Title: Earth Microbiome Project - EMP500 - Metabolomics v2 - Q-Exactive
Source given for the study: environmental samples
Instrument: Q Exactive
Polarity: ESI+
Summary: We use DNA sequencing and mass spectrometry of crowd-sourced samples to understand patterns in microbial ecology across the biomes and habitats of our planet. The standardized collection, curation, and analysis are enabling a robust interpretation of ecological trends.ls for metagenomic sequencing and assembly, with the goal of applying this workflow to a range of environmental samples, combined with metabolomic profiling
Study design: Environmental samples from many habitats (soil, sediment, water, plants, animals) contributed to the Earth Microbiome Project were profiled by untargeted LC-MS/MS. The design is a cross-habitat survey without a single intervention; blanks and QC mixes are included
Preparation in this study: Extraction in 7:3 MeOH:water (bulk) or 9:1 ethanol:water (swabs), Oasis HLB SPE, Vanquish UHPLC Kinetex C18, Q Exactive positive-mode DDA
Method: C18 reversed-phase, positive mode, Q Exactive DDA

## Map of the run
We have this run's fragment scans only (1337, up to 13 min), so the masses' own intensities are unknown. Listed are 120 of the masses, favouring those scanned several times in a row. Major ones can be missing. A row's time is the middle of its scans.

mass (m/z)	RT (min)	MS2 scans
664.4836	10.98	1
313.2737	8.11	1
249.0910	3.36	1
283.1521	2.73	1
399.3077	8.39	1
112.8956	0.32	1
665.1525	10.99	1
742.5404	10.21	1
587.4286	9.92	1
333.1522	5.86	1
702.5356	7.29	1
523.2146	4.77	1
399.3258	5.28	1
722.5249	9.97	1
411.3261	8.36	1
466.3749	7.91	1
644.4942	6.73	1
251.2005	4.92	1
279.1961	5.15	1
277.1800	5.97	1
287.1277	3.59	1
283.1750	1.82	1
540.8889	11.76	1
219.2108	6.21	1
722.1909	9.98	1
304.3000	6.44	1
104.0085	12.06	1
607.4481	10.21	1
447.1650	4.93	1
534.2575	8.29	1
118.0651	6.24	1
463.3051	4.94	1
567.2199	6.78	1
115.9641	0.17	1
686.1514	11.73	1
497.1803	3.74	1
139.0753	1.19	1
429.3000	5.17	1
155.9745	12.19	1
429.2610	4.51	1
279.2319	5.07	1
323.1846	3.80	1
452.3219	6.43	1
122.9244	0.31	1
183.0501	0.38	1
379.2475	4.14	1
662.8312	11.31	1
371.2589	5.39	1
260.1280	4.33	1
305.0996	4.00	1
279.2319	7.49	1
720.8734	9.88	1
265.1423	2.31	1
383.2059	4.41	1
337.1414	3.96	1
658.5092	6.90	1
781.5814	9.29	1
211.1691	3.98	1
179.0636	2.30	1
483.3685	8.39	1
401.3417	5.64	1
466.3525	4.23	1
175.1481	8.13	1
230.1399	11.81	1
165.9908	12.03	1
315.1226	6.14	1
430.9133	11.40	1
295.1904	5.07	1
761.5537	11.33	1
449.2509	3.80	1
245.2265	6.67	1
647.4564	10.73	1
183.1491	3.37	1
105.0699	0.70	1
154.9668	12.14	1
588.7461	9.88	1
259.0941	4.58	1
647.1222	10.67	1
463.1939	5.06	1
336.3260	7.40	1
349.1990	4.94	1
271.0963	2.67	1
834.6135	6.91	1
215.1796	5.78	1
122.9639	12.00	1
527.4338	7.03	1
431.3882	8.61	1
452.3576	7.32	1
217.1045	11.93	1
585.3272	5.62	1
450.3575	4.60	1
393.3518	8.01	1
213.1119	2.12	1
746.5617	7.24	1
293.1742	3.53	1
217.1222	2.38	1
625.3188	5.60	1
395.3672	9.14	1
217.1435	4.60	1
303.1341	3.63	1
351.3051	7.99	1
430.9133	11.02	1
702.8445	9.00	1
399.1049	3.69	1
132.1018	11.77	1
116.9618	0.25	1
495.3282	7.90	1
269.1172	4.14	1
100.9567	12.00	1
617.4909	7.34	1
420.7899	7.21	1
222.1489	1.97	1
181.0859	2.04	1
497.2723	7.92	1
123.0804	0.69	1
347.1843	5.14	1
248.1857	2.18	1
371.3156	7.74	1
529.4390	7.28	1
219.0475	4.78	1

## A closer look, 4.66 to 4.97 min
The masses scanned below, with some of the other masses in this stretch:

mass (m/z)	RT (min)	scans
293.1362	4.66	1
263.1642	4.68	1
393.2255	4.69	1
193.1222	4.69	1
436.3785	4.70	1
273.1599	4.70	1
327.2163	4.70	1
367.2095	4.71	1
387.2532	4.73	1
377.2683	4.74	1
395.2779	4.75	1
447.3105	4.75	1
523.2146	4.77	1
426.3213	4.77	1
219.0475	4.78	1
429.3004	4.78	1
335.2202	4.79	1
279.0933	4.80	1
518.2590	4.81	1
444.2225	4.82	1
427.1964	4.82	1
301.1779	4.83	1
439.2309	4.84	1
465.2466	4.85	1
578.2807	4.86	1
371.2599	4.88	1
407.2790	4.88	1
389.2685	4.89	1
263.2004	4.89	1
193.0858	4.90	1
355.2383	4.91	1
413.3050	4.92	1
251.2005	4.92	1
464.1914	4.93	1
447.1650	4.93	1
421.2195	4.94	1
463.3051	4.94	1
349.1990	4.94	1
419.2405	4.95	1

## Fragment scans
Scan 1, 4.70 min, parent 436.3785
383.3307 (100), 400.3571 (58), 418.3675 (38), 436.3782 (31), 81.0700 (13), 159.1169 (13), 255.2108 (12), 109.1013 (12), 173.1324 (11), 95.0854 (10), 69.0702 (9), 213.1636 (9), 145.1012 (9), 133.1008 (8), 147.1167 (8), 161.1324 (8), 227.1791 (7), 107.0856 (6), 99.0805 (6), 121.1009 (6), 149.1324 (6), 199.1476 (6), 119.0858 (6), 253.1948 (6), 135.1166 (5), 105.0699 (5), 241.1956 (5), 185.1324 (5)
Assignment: The ion is C27H50NO3+. (p = 0.99). Class: Steroids and steroid derivatives.
Peak formulas, by exact mass: 436.3782 precursor | 418.3675 C27H48NO2+ (loss of H2O) | 400.3571 C27H46NO+ (loss of 2 H2O) | 383.3307 C27H43O+ (loss of 2 H2O + NH3) | 227.1791 C17H23+ | 213.1636 C16H21+ | 199.1476 C15H19+ | 185.1324 C14H17+ | 173.1324 C13H17+ | 161.1324 C12H17+ | 159.1169 C12H15+ | 149.1324 C11H17+ | 147.1167 C11H15+ | 145.1012 C11H13+ | 135.1166 C10H15+ | 133.1008 C10H13+ | 121.1009 C9H13+ | 119.0858 C9H11+ | 109.1013 C8H13+ | 107.0856 C8H11+ | 105.0699 C8H9+ | 99.0805 C6H11O+ | 95.0854 C7H11+ | 81.0700 C6H9+ | 69.0702 C5H9+

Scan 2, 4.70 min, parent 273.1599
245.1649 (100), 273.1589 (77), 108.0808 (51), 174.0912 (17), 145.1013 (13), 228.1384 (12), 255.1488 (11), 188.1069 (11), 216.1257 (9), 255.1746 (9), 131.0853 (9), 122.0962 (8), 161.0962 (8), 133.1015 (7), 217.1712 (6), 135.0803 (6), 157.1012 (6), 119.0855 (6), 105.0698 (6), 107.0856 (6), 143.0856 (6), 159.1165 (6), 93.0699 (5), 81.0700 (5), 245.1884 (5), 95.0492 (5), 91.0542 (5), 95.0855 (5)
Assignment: Ion C16H21N2O2+, likely [M+H]+ of C16H20N2O2; structure open. (p = 0.77).
Peak formulas, by exact mass: 273.1589 precursor | 255.1488 C16H19N2O+ (loss of H2O) | 245.1649 C15H21N2O+ (loss of CO) | 228.1384 C15H18NO+ (loss of CH3NO) | 188.1069 C12H14NO+ (loss of C4H7NO) | 174.0912 C11H12NO+ (loss of C5H9NO) | 161.0962 C11H13O+ | 159.1165 C12H15+ | 157.1012 C12H13+ | 145.1013 C11H13+ | 143.0856 C11H11+ | 135.0803 C9H11O+ | 133.1015 C10H13+ | 131.0853 C10H11+ | 122.0962 C8H12N+ | 119.0855 C9H11+ | 108.0808 C7H10N+ | 107.0856 C8H11+ | 105.0698 C8H9+ | 95.0855 C7H11+ | 95.0492 C6H7O+ | 93.0699 C7H9+ | 91.0542 C7H7+ | 81.0700 C6H9+

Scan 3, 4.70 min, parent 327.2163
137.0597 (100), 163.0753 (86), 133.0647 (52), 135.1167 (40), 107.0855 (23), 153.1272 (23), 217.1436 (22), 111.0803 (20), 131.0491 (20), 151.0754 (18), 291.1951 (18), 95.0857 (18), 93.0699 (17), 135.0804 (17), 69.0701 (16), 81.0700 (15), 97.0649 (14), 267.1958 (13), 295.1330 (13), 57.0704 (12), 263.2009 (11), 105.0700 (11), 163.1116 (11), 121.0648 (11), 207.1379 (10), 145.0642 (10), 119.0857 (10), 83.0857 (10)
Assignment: Tentative composition C18H31O5+. (p = 0.70).
Peak formulas, by exact mass: 291.1951 C18H27O3+ (loss of 2 H2O) | 267.1958 C16H27O3+ (loss of C2H4O2) | 263.2009 C17H27O2+ (loss of CH2O2 + H2O) | 217.1436 C11H21O4+ | 207.1379 C13H19O2+ | 163.1116 C11H15O+ | 163.0753 C10H11O2+ | 153.1272 C10H17O+ | 151.0754 C9H11O2+ | 145.0642 C10H9O+ | 137.0597 C8H9O2+ | 135.1167 C10H15+ | 135.0804 C9H11O+ | 133.0647 C9H9O+ | 131.0491 C9H7O+ | 121.0648 C8H9O+ | 119.0857 C9H11+ | 111.0803 C7H11O+ | 107.0855 C8H11+ | 105.0700 C8H9+ | 97.0649 C6H9O+ | 95.0857 C7H11+ | 93.0699 C7H9+ | 83.0857 C6H11+ | 81.0700 C6H9+ | 69.0701 C5H9+ | 57.0704 C4H9+

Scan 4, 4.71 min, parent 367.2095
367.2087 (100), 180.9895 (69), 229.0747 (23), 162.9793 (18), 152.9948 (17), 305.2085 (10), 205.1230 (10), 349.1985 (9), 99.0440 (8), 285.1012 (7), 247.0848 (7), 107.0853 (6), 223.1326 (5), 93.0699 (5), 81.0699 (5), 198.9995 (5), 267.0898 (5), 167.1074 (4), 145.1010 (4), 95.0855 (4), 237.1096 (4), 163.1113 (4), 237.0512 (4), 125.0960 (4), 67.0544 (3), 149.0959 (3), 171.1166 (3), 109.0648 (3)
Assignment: Tentative composition C18H32NaO6+. A better scan would help confirm this.

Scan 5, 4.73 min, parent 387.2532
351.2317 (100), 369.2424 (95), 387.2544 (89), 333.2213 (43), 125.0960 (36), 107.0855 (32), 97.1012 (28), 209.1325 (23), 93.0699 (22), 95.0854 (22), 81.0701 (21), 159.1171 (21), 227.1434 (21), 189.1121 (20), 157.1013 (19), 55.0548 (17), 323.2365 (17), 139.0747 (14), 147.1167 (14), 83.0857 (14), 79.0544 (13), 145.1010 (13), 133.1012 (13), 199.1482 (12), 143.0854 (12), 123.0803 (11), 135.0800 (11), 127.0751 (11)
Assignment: The ion is C24H35O4+. (p = 0.99). Class: Steroids and steroid derivatives.
Peak formulas, by exact mass: 387.2544 precursor | 369.2424 C24H33O3+ (loss of H2O) | 351.2317 C24H31O2+ (loss of 2 H2O) | 333.2213 C24H29O+ (loss of 3 H2O) | 323.2365 C23H31O+ (loss of CH2O2 + H2O) | 227.1434 C16H19O+ | 209.1325 C16H17+ | 199.1482 C15H19+ | 189.1121 C9H17O4+ | 159.1171 C12H15+ | 157.1013 C12H13+ | 147.1167 C11H15+ | 145.1010 C11H13+ | 143.0854 C11H11+ | 139.0747 C8H11O2+ | 135.0800 C9H11O+ | 133.1012 C10H13+ | 127.0751 C7H11O2+ | 125.0960 C8H13O+ | 123.0803 C8H11O+ | 107.0855 C8H11+ | 97.1012 C7H13+ | 95.0854 C7H11+ | 93.0699 C7H9+ | 83.0857 C6H11+ | 81.0701 C6H9+ | 79.0544 C6H7+ | 55.0548 C4H7+

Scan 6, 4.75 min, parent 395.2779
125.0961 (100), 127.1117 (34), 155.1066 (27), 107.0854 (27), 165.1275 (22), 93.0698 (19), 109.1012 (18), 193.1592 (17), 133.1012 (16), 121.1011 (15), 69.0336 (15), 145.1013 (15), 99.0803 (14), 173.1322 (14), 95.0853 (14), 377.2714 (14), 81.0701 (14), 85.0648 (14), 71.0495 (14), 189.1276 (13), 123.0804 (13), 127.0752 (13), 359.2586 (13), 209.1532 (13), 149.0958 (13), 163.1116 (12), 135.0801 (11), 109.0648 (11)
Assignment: The ion is C23H39O5+. (p = 0.98).
Peak formulas, by exact mass: 359.2586 C23H35O3+ (loss of 2 H2O) | 209.1532 C13H21O2+ | 193.1592 C13H21O+ | 189.1276 C13H17O+ | 173.1322 C13H17+ | 165.1275 C11H17O+ | 163.1116 C11H15O+ | 155.1066 C9H15O2+ | 149.0958 C10H13O+ | 145.1013 C11H13+ | 135.0801 C9H11O+ | 133.1012 C10H13+ | 127.1117 C8H15O+ | 127.0752 C7H11O2+ | 125.0961 C8H13O+ | 123.0804 C8H11O+ | 121.1011 C9H13+ | 109.1012 C8H13+ | 109.0648 C7H9O+ | 107.0854 C8H11+ | 99.0803 C6H11O+ | 95.0853 C7H11+ | 93.0698 C7H9+ | 85.0648 C5H9O+ | 81.0701 C6H9+ | 71.0495 C4H7O+ | 69.0336 C4H5O+

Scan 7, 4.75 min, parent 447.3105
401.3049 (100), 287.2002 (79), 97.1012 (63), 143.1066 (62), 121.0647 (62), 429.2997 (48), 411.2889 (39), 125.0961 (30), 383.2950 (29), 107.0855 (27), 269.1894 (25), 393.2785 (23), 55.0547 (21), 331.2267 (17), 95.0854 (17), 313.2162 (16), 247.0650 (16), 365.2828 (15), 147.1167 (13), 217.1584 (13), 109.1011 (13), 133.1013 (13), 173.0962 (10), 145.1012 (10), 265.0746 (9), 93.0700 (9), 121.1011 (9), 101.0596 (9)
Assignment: The ion is C27H43O5+. (p = 1.00). Class: Steroids and steroid derivatives.
Peak formulas, by exact mass: 429.2997 C27H41O4+ (loss of H2O) | 411.2889 C27H39O3+ (loss of 2 H2O) | 401.3049 C26H41O3+ (loss of CH2O2) | 393.2785 C27H37O2+ (loss of 3 H2O) | 383.2950 C26H39O2+ (loss of CH2O2 + H2O) | 365.2828 C26H37O+ | 331.2267 C21H31O3+ | 313.2162 C21H29O2+ | 287.2002 C19H27O2+ | 269.1894 C19H25O+ | 217.1584 C15H21O+ | 173.0962 C12H13O+ | 147.1167 C11H15+ | 145.1012 C11H13+ | 143.1066 C8H15O2+ | 133.1013 C10H13+ | 125.0961 C8H13O+ | 121.1011 C9H13+ | 121.0647 C8H9O+ | 109.1011 C8H13+ | 107.0855 C8H11+ | 101.0596 C5H9O2+ | 97.1012 C7H13+ | 95.0854 C7H11+ | 93.0700 C7H9+ | 55.0547 C4H7+

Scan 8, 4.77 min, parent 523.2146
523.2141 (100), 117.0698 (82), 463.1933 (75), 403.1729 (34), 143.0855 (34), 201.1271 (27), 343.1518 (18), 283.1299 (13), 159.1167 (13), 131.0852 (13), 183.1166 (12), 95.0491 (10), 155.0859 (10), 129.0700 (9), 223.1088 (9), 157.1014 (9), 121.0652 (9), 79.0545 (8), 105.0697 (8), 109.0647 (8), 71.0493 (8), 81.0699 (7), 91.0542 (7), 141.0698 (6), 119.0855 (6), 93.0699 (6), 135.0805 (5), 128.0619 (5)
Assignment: Ion C24H36NaO11+, likely [M+Na]+ of C24H36O11; structure open. (p = 0.97).
Peak formulas, by exact mass: 523.2141 precursor | 463.1933 C22H32NaO9+ (loss of C2H4O2) | 403.1729 C20H28NaO7+ | 343.1518 C18H24NaO5+ | 283.1299 C16H20NaO3+ | 223.1088 C14H16NaO+ | 201.1271 C14H17O+ | 183.1166 C14H15+ | 159.1167 C12H15+ | 157.1014 C12H13+ | 155.0859 C12H11+ | 143.0855 C11H11+ | 141.0698 C11H9+ | 135.0805 C9H11O+ | 131.0852 C10H11+ | 129.0700 C10H9+ | 121.0652 C8H9O+ | 119.0855 C9H11+ | 117.0698 C9H9+ | 109.0647 C7H9O+ | 105.0697 C8H9+ | 95.0491 C6H7O+ | 93.0699 C7H9+ | 91.0542 C7H7+ | 81.0699 C6H9+ | 79.0545 C6H7+ | 71.0493 C4H7O+

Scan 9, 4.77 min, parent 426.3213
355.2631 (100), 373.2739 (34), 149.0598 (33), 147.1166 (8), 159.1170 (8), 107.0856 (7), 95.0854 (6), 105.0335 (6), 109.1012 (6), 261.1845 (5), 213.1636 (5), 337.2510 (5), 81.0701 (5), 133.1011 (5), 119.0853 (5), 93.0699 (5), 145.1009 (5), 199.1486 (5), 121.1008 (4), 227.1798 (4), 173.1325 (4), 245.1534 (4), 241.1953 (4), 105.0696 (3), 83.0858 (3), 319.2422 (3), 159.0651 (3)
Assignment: Level 3: C24H40O5 | [M+NH4]+ | cholic acid or isomer | C1CC(O)CC2CC(O)C3C(CC(O)C4(C)C(C(C)CCC(=O)O)CCC34)C12C. (Lipids and lipid-like molecules / Steroids and steroid derivatives).
Peak formulas, by exact mass: 373.2739 C24H37O3+ (loss of 2 H2O + NH3) | 355.2631 C24H35O2+ | 227.1798 C17H23+ | 213.1636 C16H21+ | 199.1486 C15H19+ | 173.1325 C13H17+ | 159.1170 C12H15+ | 147.1166 C11H15+ | 145.1009 C11H13+ | 133.1011 C10H13+ | 121.1008 C9H13+ | 119.0853 C9H11+ | 109.1012 C8H13+ | 107.0856 C8H11+ | 105.0696 C8H9+ | 95.0854 C7H11+ | 93.0699 C7H9+ | 81.0701 C6H9+

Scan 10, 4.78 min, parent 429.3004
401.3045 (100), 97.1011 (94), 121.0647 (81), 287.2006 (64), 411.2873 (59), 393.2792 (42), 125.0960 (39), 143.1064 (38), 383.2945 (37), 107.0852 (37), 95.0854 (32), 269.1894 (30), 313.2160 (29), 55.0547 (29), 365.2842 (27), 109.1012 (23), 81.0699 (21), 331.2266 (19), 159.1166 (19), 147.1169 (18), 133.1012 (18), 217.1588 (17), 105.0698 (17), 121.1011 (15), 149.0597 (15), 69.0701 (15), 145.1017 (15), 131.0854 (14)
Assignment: The ion is C27H41O4+. (p = 1.00). Class: Steroids and steroid derivatives.
Peak formulas, by exact mass: 401.3045 C26H41O3+ (loss of CO) | 393.2792 C27H37O2+ (loss of 2 H2O) | 383.2945 C26H39O2+ (loss of CH2O2) | 365.2842 C26H37O+ (loss of CH2O2 + H2O) | 331.2266 C21H31O3+ (loss of C6H10O) | 313.2160 C21H29O2+ | 287.2006 C19H27O2+ | 269.1894 C19H25O+ | 217.1588 C15H21O+ | 159.1166 C12H15+ | 149.0597 C9H9O2+ | 147.1169 C11H15+ | 145.1017 C11H13+ | 143.1064 C8H15O2+ | 133.1012 C10H13+ | 131.0854 C10H11+ | 125.0960 C8H13O+ | 121.1011 C9H13+ | 121.0647 C8H9O+ | 109.1012 C8H13+ | 107.0852 C8H11+ | 105.0698 C8H9+ | 97.1011 C7H13+ | 95.0854 C7H11+ | 81.0699 C6H9+ | 69.0701 C5H9+ | 55.0547 C4H7+

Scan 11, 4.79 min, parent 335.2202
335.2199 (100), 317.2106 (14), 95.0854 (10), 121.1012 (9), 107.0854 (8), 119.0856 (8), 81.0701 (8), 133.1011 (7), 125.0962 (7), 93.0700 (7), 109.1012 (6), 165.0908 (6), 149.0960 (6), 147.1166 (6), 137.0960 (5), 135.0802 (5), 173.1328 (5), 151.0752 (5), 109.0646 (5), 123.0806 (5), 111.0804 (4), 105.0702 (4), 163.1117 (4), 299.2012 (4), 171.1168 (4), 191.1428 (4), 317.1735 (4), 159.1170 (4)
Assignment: The ion is C20H31O4+. (p = 1.00).
Peak formulas, by exact mass: 335.2199 precursor | 317.2106 C20H29O3+ (loss of H2O) | 299.2012 C20H27O2+ (loss of 2 H2O) | 191.1428 C13H19O+ | 173.1328 C13H17+ | 171.1168 C13H15+ | 165.0908 C10H13O2+ | 163.1117 C11H15O+ | 159.1170 C12H15+ | 151.0752 C9H11O2+ | 149.0960 C10H13O+ | 147.1166 C11H15+ | 137.0960 C9H13O+ | 135.0802 C9H11O+ | 133.1011 C10H13+ | 125.0962 C8H13O+ | 123.0806 C8H11O+ | 121.1012 C9H13+ | 119.0856 C9H11+ | 111.0804 C7H11O+ | 109.1012 C8H13+ | 109.0646 C7H9O+ | 107.0854 C8H11+ | 105.0702 C8H9+ | 95.0854 C7H11+ | 93.0700 C7H9+ | 81.0701 C6H9+

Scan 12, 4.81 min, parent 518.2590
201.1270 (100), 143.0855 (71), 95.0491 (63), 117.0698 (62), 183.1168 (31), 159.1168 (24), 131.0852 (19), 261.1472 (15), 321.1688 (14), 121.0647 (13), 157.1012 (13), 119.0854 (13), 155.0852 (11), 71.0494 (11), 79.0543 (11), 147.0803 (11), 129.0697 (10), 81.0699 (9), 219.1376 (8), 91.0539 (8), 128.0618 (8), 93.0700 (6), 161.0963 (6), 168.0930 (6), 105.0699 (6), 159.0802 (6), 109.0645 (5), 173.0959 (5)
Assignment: Appears at about the same time as scan 8, and together they fit one molecule, C24H36O11, as [M+Na]+ there and [M+NH4]+ here. The ion is then C24H40NO11+.
Peak formulas, by exact mass: 321.1688 C18H25O5+ | 219.1376 C14H19O2+ | 201.1270 C14H17O+ | 183.1168 C14H15+ | 173.0959 C12H13O+ | 161.0963 C11H13O+ | 159.1168 C12H15+ | 159.0802 C11H11O+ | 157.1012 C12H13+ | 155.0852 C12H11+ | 147.0803 C10H11O+ | 143.0855 C11H11+ | 131.0852 C10H11+ | 129.0697 C10H9+ | 121.0647 C8H9O+ | 119.0854 C9H11+ | 117.0698 C9H9+ | 109.0645 C7H9O+ | 105.0699 C8H9+ | 95.0491 C6H7O+ | 93.0700 C7H9+ | 91.0539 C7H7+ | 81.0699 C6H9+ | 79.0543 C6H7+ | 71.0494 C4H7O+

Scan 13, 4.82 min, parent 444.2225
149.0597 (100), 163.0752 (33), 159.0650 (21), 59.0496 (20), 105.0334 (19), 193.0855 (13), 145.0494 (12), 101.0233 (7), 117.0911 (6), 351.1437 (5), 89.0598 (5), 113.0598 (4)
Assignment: Ion C21H34NO9+, likely [M+NH4]+ of C21H30O9; structure open. (p = 0.98).
Peak formulas, by exact mass: 351.1437 C18H23O7+ | 193.0855 C11H13O3+ | 163.0752 C10H11O2+ | 159.0650 C7H11O4+ | 149.0597 C9H9O2+ | 145.0494 C6H9O4+ | 117.0911 C6H13O2+ | 105.0334 C7H5O+ | 101.0233 C4H5O3+ | 89.0598 C4H9O2+ | 59.0496 C3H7O+

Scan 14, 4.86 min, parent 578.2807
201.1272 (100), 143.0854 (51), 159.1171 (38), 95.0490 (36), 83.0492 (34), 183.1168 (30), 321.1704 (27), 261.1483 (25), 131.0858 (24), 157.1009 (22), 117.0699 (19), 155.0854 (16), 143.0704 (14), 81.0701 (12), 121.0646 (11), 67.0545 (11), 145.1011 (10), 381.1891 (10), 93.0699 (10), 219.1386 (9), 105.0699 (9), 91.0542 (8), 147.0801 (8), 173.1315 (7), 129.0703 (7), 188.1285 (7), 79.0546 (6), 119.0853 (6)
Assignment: Ion C26H44NO13+, likely [M+NH4]+ of C26H40O13; structure open. (p = 0.86).
Peak formulas, by exact mass: 321.1704 C18H25O5+ | 261.1483 C16H21O3+ | 219.1386 C14H19O2+ | 201.1272 C14H17O+ | 188.1285 C9H18NO3+ | 183.1168 C14H15+ | 173.1315 C13H17+ | 159.1171 C12H15+ | 157.1009 C12H13+ | 155.0854 C12H11+ | 147.0801 C10H11O+ | 145.1011 C11H13+ | 143.0854 C11H11+ | 143.0704 C7H11O3+ | 131.0858 C10H11+ | 129.0703 C10H9+ | 121.0646 C8H9O+ | 119.0853 C9H11+ | 117.0699 C9H9+ | 105.0699 C8H9+ | 95.0490 C6H7O+ | 93.0699 C7H9+ | 91.0542 C7H7+ | 83.0492 C5H7O+ | 81.0701 C6H9+ | 79.0546 C6H7+ | 67.0545 C5H7+

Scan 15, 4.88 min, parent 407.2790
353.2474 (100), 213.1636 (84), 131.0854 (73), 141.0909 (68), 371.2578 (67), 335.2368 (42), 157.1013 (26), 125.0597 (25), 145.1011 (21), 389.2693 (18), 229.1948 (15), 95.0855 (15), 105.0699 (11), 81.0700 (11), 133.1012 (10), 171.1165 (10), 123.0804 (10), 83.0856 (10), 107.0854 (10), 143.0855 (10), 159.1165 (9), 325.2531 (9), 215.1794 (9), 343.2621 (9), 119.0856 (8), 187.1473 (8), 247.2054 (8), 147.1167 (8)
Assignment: [M+H]+ of C24H38O5. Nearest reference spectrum 3-alpha-7-beta-12-keto, C1C(O)CCC2(C)C1CC(O)C1C2CC(=O)C2(C)C(C(C)CCC(=O)O)CCC12; the fit is partial, so an isomer is as likely. Alternative with the same formula: CC(CCC(=O)O)C1CCC2C3C(=O)C(O)C4CC(O)CCC4(C)C3CCC12C. Class: Lipids and lipid-like molecules / Steroids and steroid derivatives.
Peak formulas, by exact mass: 389.2693 C24H37O4+ (loss of H2O) | 371.2578 C24H35O3+ (loss of 2 H2O) | 353.2474 C24H33O2+ (loss of 3 H2O) | 343.2621 C23H35O2+ (loss of CH2O2 + H2O) | 335.2368 C24H31O+ | 325.2531 C23H33O+ | 213.1636 C16H21+ | 187.1473 C14H19+ | 171.1165 C13H15+ | 159.1165 C12H15+ | 157.1013 C12H13+ | 147.1167 C11H15+ | 145.1011 C11H13+ | 143.0855 C11H11+ | 133.1012 C10H13+ | 131.0854 C10H11+ | 119.0856 C9H11+ | 107.0854 C8H11+ | 105.0699 C8H9+ | 95.0855 C7H11+ | 81.0700 C6H9+

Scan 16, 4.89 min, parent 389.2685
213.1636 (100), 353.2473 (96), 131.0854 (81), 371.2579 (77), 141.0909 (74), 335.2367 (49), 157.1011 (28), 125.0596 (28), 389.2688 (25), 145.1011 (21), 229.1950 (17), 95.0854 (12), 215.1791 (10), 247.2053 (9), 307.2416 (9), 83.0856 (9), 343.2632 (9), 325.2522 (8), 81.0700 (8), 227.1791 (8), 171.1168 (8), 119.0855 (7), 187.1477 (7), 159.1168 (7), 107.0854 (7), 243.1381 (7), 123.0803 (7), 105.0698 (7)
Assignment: Appears at about the same time as scan 15, and the two masses fit one molecule, C24H38O5, as [M+H]+ there and [M+H-H2O]+ here. That would make the ion C24H37O4+.
Peak formulas, by exact mass: 389.2688 precursor | 371.2579 C24H35O3+ (loss of H2O) | 353.2473 C24H33O2+ (loss of 2 H2O) | 343.2632 C23H35O2+ (loss of CH2O2) | 335.2367 C24H31O+ (loss of 3 H2O) | 325.2522 C23H33O+ (loss of CH2O2 + H2O) | 307.2416 C23H31+ | 247.2053 C17H27O+ | 243.1381 C16H19O2+ | 229.1950 C17H25+ | 227.1791 C17H23+ | 215.1791 C16H23+ | 213.1636 C16H21+ | 187.1477 C14H19+ | 171.1168 C13H15+ | 159.1168 C12H15+ | 157.1011 C12H13+ | 145.1011 C11H13+ | 141.0909 C8H13O2+ | 131.0854 C10H11+ | 125.0596 C7H9O2+ | 123.0803 C8H11O+ | 119.0855 C9H11+ | 107.0854 C8H11+ | 105.0698 C8H9+ | 95.0854 C7H11+ | 83.0856 C6H11+ | 81.0700 C6H9+

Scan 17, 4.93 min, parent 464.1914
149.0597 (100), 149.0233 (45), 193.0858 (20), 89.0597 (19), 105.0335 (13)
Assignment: Ion C23H30NO9+, likely [M+NH4]+ of C23H26O9; structure open. (p = 0.99). Class: Benzene and substituted derivatives.
Structure candidates for C23H26O9 [M+NH4]+, most likely first: O=C(OCCOCCOC(=O)c1ccccc1C(=O)OCCOCCO)c1ccccc1 (in silico) 23% | other 77%
Peak formulas, by exact mass: 193.0858 C11H13O3+ | 149.0597 C9H9O2+ | 149.0233 C8H5O3+ | 105.0335 C7H5O+ | 89.0597 C4H9O2+

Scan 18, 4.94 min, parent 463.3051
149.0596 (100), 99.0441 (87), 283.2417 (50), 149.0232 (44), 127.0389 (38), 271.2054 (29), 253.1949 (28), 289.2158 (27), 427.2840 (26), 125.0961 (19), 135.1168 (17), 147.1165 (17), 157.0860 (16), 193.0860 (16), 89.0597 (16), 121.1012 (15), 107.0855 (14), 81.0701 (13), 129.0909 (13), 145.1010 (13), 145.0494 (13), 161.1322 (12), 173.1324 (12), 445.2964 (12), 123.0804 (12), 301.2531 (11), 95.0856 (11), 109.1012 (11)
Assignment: The ion is C27H43O6+. (p = 1.00).
Peak formulas, by exact mass: 427.2840 C27H39O4+ (loss of 2 H2O) | 301.2531 C21H33O+ | 289.2158 C19H29O2+ | 283.2417 C21H31+ | 271.2054 C19H27O+ | 253.1949 C19H25+ | 193.0860 C11H13O3+ | 173.1324 C13H17+ | 161.1322 C12H17+ | 157.0860 C8H13O3+ | 149.0596 C9H9O2+ | 149.0232 C8H5O3+ | 147.1165 C11H15+ | 145.1010 C11H13+ | 145.0494 C6H9O4+ | 135.1168 C10H15+ | 129.0909 C7H13O2+ | 127.0389 C6H7O3+ | 125.0961 C8H13O+ | 123.0804 C8H11O+ | 121.1012 C9H13+ | 109.1012 C8H13+ | 107.0855 C8H11+ | 99.0441 C5H7O2+ | 95.0856 C7H11+ | 81.0701 C6H9+

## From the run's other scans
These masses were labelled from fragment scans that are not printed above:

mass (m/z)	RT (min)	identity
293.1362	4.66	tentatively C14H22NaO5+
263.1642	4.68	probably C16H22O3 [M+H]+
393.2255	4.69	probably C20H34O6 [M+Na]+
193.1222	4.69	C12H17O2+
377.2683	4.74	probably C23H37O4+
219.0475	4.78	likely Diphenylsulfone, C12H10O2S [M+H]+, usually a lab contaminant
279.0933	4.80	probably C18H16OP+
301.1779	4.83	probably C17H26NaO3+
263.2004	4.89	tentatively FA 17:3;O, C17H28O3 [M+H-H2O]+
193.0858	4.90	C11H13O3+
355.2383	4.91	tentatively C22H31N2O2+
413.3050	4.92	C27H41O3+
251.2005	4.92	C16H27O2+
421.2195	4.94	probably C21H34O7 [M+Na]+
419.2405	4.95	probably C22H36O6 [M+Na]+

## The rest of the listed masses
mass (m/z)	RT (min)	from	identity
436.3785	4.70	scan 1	C27H50NO3+
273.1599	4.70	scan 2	probably C16H20N2O2 [M+H]+
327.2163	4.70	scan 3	tentatively C18H31O5+
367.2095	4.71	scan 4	tentatively C18H32NaO6+
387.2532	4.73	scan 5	C24H35O4+
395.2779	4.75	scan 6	C23H39O5+
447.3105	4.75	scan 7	C27H43O5+
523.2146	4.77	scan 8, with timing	probably [M+Na]+ of the molecule that gives 518.2590 (C24H36O11)
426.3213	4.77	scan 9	tentatively cholic acid or an isomer, C24H40O5 [M+NH4]+
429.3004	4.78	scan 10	C27H41O4+
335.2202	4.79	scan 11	C20H31O4+
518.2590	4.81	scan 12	probably C24H36O11 [M+NH4]+
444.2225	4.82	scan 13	probably C21H30O9 [M+NH4]+
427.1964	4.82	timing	probably [M+H]+ of the molecule that gives 444.2225 (C21H30O9)
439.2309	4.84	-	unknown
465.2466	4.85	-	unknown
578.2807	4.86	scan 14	probably C26H40O13 [M+NH4]+
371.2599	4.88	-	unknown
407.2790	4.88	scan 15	tentatively 3-alpha-7-beta-12-keto or an isomer, C24H38O5 [M+H]+
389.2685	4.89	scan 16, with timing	probably [M+H-H2O]+ of the molecule that gives 407.2790 (tentatively 3-alpha-7-beta-12-keto or an isomer)
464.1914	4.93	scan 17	probably C23H26O9 [M+NH4]+
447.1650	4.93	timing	probably [M+H]+ of the molecule that gives 464.1914 (C23H26O9)
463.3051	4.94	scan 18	C27H43O6+
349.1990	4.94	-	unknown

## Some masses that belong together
- At 4.81 min, 2 masses probably come from one molecule, C24H36O11: 518.2590 [M+NH4]+ and 523.2146 [M+Na]+.
- At 4.82 min, 2 masses probably come from one molecule, C21H30O9: 444.2225 [M+NH4]+ and 427.1964 [M+H]+.
- At 4.88 min, 2 masses probably come from one molecule, tentatively 3-alpha-7-beta-12-keto or an isomer (C24H38O5): 407.2790 [M+H]+ and 389.2685 [M+H-H2O]+.
- At 4.93 min, 2 masses probably come from one molecule, C23H26O9: 464.1914 [M+NH4]+ and 447.1650 [M+H]+.